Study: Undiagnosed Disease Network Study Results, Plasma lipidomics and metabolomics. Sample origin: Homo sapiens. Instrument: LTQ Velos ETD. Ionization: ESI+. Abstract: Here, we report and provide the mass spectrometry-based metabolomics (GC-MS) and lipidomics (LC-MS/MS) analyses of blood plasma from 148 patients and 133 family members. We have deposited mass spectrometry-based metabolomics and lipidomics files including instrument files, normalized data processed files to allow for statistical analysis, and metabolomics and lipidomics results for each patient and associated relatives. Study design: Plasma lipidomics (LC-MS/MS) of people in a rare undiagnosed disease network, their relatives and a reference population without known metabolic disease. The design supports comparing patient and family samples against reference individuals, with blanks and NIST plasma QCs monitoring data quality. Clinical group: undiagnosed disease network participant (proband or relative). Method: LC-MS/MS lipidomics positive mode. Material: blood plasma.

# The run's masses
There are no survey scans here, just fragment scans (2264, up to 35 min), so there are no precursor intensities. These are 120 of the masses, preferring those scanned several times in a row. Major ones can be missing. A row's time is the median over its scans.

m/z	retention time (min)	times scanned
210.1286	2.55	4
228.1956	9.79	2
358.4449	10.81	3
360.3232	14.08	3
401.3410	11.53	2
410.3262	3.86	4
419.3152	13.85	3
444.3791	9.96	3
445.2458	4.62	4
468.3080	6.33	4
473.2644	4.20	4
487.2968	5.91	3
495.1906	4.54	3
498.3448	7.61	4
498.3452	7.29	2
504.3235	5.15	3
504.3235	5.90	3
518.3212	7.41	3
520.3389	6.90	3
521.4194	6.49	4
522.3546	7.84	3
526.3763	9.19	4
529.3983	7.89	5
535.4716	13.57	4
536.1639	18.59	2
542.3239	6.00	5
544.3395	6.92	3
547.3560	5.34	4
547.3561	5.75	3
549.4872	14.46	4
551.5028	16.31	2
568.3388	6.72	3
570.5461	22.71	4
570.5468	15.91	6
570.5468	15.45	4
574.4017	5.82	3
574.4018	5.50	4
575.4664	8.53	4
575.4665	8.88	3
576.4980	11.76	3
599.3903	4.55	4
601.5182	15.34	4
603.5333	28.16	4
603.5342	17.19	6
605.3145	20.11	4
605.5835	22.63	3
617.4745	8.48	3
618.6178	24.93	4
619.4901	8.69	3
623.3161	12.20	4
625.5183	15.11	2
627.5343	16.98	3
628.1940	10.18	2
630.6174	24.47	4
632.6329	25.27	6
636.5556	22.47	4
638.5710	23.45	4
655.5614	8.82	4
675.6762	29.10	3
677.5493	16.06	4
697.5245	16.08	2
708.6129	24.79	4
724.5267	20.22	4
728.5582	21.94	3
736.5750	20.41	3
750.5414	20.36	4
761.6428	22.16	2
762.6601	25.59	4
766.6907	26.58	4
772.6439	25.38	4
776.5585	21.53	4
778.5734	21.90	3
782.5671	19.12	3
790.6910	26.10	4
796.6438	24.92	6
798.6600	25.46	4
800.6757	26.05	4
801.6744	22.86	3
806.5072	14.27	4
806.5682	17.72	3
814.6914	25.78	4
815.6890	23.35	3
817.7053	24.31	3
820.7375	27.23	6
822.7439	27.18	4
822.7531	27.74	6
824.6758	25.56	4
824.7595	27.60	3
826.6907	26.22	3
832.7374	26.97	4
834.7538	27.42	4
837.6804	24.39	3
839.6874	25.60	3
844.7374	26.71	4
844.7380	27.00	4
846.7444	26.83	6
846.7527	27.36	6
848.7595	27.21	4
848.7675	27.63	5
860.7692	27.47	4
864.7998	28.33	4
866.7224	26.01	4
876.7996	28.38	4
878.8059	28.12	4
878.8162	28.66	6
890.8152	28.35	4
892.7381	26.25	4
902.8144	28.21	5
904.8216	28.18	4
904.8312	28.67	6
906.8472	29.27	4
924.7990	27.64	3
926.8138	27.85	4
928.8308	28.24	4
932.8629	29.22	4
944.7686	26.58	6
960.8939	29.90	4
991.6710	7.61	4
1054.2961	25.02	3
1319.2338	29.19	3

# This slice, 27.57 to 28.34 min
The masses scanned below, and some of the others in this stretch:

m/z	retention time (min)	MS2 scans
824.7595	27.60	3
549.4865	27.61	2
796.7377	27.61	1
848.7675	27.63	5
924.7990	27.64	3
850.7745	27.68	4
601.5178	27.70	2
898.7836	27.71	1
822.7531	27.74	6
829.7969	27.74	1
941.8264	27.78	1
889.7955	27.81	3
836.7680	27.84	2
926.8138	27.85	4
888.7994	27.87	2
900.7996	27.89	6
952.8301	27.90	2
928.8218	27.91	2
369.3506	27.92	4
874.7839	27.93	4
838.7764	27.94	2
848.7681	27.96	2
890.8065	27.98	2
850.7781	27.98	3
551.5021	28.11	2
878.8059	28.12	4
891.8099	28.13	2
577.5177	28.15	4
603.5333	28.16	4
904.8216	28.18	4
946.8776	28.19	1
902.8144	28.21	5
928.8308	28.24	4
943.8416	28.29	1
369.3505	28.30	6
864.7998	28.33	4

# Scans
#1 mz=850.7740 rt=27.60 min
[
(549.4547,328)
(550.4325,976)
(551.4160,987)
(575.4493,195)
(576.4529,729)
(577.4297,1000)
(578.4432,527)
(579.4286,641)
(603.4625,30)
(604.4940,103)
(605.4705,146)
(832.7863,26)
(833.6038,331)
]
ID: Tentative composition C53H102NO6+. What was isolated is the M+2 isotope of that ion.

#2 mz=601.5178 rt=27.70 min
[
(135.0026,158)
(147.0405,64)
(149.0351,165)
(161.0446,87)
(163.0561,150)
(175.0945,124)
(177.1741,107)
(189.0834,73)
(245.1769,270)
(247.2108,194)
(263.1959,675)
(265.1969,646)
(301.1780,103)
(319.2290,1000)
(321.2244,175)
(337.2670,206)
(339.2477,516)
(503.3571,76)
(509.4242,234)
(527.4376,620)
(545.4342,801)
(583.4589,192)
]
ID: Tentative composition C39H69O4+. A better scan would help confirm this. Much of the strong signal is not assigned to this ion.

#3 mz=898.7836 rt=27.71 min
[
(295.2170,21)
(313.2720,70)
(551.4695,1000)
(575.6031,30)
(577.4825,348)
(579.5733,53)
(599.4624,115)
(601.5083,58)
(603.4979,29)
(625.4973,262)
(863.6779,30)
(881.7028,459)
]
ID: Tentative composition C57H104NO6+. (p = 0.84).
Fragment ions:
  551.4695 C37H61NO2+•
  577.4825 C36H65O5+
  579.5733 C38H75O3+

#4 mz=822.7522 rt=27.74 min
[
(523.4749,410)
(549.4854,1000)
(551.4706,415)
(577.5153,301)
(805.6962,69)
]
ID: The ion is C51H100NO6+. A better scan would help confirm this.

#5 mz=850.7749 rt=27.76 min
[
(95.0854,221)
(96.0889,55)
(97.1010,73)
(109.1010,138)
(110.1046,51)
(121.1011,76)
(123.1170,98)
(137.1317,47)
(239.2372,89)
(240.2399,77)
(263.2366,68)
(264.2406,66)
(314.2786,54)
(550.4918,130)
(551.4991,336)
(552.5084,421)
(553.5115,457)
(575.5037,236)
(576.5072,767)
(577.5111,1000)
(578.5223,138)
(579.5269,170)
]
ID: The ion is C53H102NO6+. What was isolated is the M+2 isotope of that ion.

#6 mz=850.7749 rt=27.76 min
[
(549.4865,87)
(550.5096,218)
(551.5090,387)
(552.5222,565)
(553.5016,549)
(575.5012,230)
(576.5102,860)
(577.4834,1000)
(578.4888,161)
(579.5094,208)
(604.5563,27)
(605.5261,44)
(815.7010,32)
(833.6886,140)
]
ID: Tentative composition C53H102NO6+. What was isolated is the M+2 isotope of that ion.

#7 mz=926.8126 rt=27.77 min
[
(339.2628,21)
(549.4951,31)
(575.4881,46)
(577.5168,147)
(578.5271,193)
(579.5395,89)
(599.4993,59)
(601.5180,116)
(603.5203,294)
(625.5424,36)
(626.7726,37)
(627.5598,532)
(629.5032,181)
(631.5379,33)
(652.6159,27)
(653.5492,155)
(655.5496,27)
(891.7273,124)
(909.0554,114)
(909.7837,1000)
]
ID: Tentative composition C59H108NO6+. A better scan would help confirm this.

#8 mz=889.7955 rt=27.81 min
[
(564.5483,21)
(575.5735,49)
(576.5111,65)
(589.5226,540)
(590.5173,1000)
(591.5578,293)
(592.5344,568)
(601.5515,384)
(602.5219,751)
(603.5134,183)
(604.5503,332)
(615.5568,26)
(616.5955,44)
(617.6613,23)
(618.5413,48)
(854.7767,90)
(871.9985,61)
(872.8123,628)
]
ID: Tentative composition C55H105N2O6+. This ion alone may not settle the call.

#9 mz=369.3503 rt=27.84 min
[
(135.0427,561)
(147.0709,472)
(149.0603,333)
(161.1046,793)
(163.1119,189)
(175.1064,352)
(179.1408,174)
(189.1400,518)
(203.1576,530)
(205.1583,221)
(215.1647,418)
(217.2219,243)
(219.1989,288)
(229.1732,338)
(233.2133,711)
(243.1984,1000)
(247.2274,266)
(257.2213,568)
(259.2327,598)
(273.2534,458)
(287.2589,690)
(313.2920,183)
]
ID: Tentative composition C27H45+. A better scan would help confirm this. Much of the strong signal is not assigned to this ion.

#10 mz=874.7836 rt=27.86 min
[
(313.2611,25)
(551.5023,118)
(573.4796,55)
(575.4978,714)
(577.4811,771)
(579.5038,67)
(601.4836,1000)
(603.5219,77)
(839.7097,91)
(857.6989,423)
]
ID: Tentative composition C55H104NO6+.

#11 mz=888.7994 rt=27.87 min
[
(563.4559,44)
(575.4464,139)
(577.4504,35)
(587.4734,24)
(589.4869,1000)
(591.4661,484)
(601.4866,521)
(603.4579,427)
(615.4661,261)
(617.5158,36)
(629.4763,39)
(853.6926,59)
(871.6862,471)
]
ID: Tentative composition C56H106NO6+. A better scan would help confirm this. Much of the strong signal is not assigned to this ion.

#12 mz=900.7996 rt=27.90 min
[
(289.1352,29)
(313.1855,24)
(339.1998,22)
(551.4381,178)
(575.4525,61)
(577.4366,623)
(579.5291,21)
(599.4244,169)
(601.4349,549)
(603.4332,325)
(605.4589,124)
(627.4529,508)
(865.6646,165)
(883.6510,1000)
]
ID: Tentative composition C57H106NO6+. Much of the strong signal is not assigned to this ion.

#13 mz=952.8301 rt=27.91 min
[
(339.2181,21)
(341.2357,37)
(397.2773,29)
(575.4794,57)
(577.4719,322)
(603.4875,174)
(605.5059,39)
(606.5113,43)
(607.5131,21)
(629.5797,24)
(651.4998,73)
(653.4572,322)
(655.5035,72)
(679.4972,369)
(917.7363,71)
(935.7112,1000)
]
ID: The ion is C61H110NO6+. A better scan would help confirm this. Much of the strong signal is not assigned to this ion.

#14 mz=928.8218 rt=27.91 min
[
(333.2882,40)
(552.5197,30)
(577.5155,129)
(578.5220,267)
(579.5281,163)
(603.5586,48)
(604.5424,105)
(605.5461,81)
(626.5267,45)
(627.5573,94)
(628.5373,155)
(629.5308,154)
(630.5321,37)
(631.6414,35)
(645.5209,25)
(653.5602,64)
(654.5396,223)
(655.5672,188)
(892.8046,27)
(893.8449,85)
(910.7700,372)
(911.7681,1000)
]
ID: Tentative composition C59H108NO6+. What was isolated is the M+2 isotope of that ion.

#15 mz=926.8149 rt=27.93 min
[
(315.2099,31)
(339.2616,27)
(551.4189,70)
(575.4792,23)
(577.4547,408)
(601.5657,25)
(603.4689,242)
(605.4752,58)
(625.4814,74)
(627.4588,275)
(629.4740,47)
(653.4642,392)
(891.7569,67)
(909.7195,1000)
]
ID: Tentative composition C59H108NO6+. Much of the strong signal is not assigned to this ion.

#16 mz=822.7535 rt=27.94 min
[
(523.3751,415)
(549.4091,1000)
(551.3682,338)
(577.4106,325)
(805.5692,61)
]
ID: The ion is C51H100NO6+. A better scan would help confirm this. Much of the strong signal is not assigned to this ion.

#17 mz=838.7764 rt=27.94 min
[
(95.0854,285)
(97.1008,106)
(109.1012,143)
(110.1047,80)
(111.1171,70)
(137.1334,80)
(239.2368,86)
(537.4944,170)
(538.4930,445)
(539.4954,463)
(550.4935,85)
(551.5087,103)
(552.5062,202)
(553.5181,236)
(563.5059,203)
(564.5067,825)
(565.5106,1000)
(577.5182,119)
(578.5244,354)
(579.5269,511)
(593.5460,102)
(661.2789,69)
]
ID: Tentative composition C52H102NO6+. What was isolated is the M+2 isotope of that ion.

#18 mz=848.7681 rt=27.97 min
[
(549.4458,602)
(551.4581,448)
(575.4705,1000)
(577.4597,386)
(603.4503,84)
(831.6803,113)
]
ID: The ion is C53H102NO6+. A better scan would help confirm this. Much of the strong signal is not assigned to this ion.

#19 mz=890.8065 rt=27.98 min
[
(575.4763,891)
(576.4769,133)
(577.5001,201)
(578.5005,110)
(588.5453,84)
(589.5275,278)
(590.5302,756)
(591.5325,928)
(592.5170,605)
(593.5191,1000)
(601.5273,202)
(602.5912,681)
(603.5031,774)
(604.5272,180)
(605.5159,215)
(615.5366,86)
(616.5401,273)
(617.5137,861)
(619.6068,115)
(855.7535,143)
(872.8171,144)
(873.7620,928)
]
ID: Tentative composition C56H106NO6+. What was isolated is the M+2 isotope of that ion.

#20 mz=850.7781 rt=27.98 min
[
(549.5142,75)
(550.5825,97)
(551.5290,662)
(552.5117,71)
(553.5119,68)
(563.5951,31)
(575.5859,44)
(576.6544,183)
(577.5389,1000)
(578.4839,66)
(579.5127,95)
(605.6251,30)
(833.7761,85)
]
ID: Tentative composition C53H102NO6+. What was isolated is the M+2 isotope of that ion.

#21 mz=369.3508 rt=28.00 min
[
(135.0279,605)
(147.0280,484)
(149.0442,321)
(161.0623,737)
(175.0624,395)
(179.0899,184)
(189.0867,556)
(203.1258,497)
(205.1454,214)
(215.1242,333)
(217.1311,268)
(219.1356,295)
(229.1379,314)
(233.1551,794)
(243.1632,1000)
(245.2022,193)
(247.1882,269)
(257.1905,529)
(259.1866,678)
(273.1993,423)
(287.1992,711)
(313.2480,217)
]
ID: The ion is C27H45+. A better scan would help confirm this. Much of the strong signal is not assigned to this ion.

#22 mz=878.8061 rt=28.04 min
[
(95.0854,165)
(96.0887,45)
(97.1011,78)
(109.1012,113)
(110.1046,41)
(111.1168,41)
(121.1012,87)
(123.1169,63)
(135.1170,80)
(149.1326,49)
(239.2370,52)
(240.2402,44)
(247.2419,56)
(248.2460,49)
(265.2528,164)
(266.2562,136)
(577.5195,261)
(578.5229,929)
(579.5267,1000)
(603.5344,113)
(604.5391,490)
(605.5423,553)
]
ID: Tentative composition C55H106NO6+. What was isolated is the M+2 isotope of that ion.

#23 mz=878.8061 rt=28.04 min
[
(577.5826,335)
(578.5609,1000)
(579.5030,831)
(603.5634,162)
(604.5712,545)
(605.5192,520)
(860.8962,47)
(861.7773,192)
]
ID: Tentative composition C55H106NO6+. What was isolated is the M+2 isotope of that ion.

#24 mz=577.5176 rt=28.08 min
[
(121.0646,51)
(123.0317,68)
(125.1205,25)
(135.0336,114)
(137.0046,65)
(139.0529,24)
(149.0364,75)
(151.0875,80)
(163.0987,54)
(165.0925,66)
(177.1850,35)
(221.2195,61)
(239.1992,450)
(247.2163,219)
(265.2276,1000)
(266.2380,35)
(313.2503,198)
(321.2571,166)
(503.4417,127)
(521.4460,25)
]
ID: The ion is C37H69O4+. A better scan would help confirm this. Much of the strong signal is not assigned to this ion.

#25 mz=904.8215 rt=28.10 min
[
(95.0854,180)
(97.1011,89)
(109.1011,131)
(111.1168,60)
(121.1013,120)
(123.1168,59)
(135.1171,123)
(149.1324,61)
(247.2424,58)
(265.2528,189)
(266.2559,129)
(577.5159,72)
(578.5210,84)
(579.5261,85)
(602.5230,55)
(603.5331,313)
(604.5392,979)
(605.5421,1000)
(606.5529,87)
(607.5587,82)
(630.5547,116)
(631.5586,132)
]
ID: The ion is C57H108NO6+. What was isolated is the M+2 isotope of that ion.

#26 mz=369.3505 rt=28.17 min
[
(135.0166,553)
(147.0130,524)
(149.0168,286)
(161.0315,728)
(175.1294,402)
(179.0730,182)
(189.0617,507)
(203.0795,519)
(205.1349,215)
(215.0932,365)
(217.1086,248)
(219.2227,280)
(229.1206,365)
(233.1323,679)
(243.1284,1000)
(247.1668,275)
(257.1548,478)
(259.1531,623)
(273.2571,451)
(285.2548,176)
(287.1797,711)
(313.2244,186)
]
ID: The ion is C27H45+. A better scan would help confirm this. Much of the strong signal is not assigned to this ion.

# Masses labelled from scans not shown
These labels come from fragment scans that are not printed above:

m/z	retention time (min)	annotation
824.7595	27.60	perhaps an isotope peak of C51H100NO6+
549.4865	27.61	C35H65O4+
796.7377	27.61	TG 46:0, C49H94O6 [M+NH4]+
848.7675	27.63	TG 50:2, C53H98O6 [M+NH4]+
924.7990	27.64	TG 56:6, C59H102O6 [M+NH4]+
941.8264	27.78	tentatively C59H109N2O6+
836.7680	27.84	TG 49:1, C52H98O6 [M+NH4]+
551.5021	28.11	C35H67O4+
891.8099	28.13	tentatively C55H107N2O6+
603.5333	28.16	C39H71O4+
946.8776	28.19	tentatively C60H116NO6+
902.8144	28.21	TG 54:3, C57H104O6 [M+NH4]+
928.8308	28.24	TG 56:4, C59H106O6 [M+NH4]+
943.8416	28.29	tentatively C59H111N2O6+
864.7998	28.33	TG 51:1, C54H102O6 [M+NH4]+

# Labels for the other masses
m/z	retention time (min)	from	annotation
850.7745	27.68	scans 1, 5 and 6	perhaps an isotope peak of C53H102NO6+
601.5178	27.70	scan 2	tentatively C39H69O4+ (the spectrum may be mixed)
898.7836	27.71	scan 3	tentatively C57H104NO6+
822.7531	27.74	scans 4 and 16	probably C51H100NO6+
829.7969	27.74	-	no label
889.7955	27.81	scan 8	tentatively C55H105N2O6+
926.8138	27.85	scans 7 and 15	tentatively C59H108NO6+
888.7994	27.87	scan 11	tentatively C56H106NO6+ (the spectrum may be mixed)
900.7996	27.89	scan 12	tentatively C57H106NO6+ (the spectrum may be mixed)
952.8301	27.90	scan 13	probably C61H110NO6+ (the spectrum may be mixed)
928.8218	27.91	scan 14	perhaps an isotope peak of C59H108NO6+
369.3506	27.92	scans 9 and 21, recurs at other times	tentatively C27H45+ (the spectrum may be mixed) (perhaps background, or a peak's tail)
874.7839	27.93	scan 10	tentatively C55H104NO6+
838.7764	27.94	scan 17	perhaps an isotope peak of C52H102NO6+
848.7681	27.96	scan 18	probably C53H102NO6+ (the spectrum may be mixed)
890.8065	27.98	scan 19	perhaps an isotope peak of C56H106NO6+
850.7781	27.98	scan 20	perhaps an isotope peak of C53H102NO6+
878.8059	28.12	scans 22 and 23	perhaps an isotope peak of C55H106NO6+
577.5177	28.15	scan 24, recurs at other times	probably C37H69O4+ (the spectrum may be mixed) (perhaps background, or a peak's tail)
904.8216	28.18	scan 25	perhaps an isotope peak of C57H108NO6+
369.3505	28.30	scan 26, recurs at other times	probably C27H45+ (the spectrum may be mixed) (perhaps background, or a peak's tail)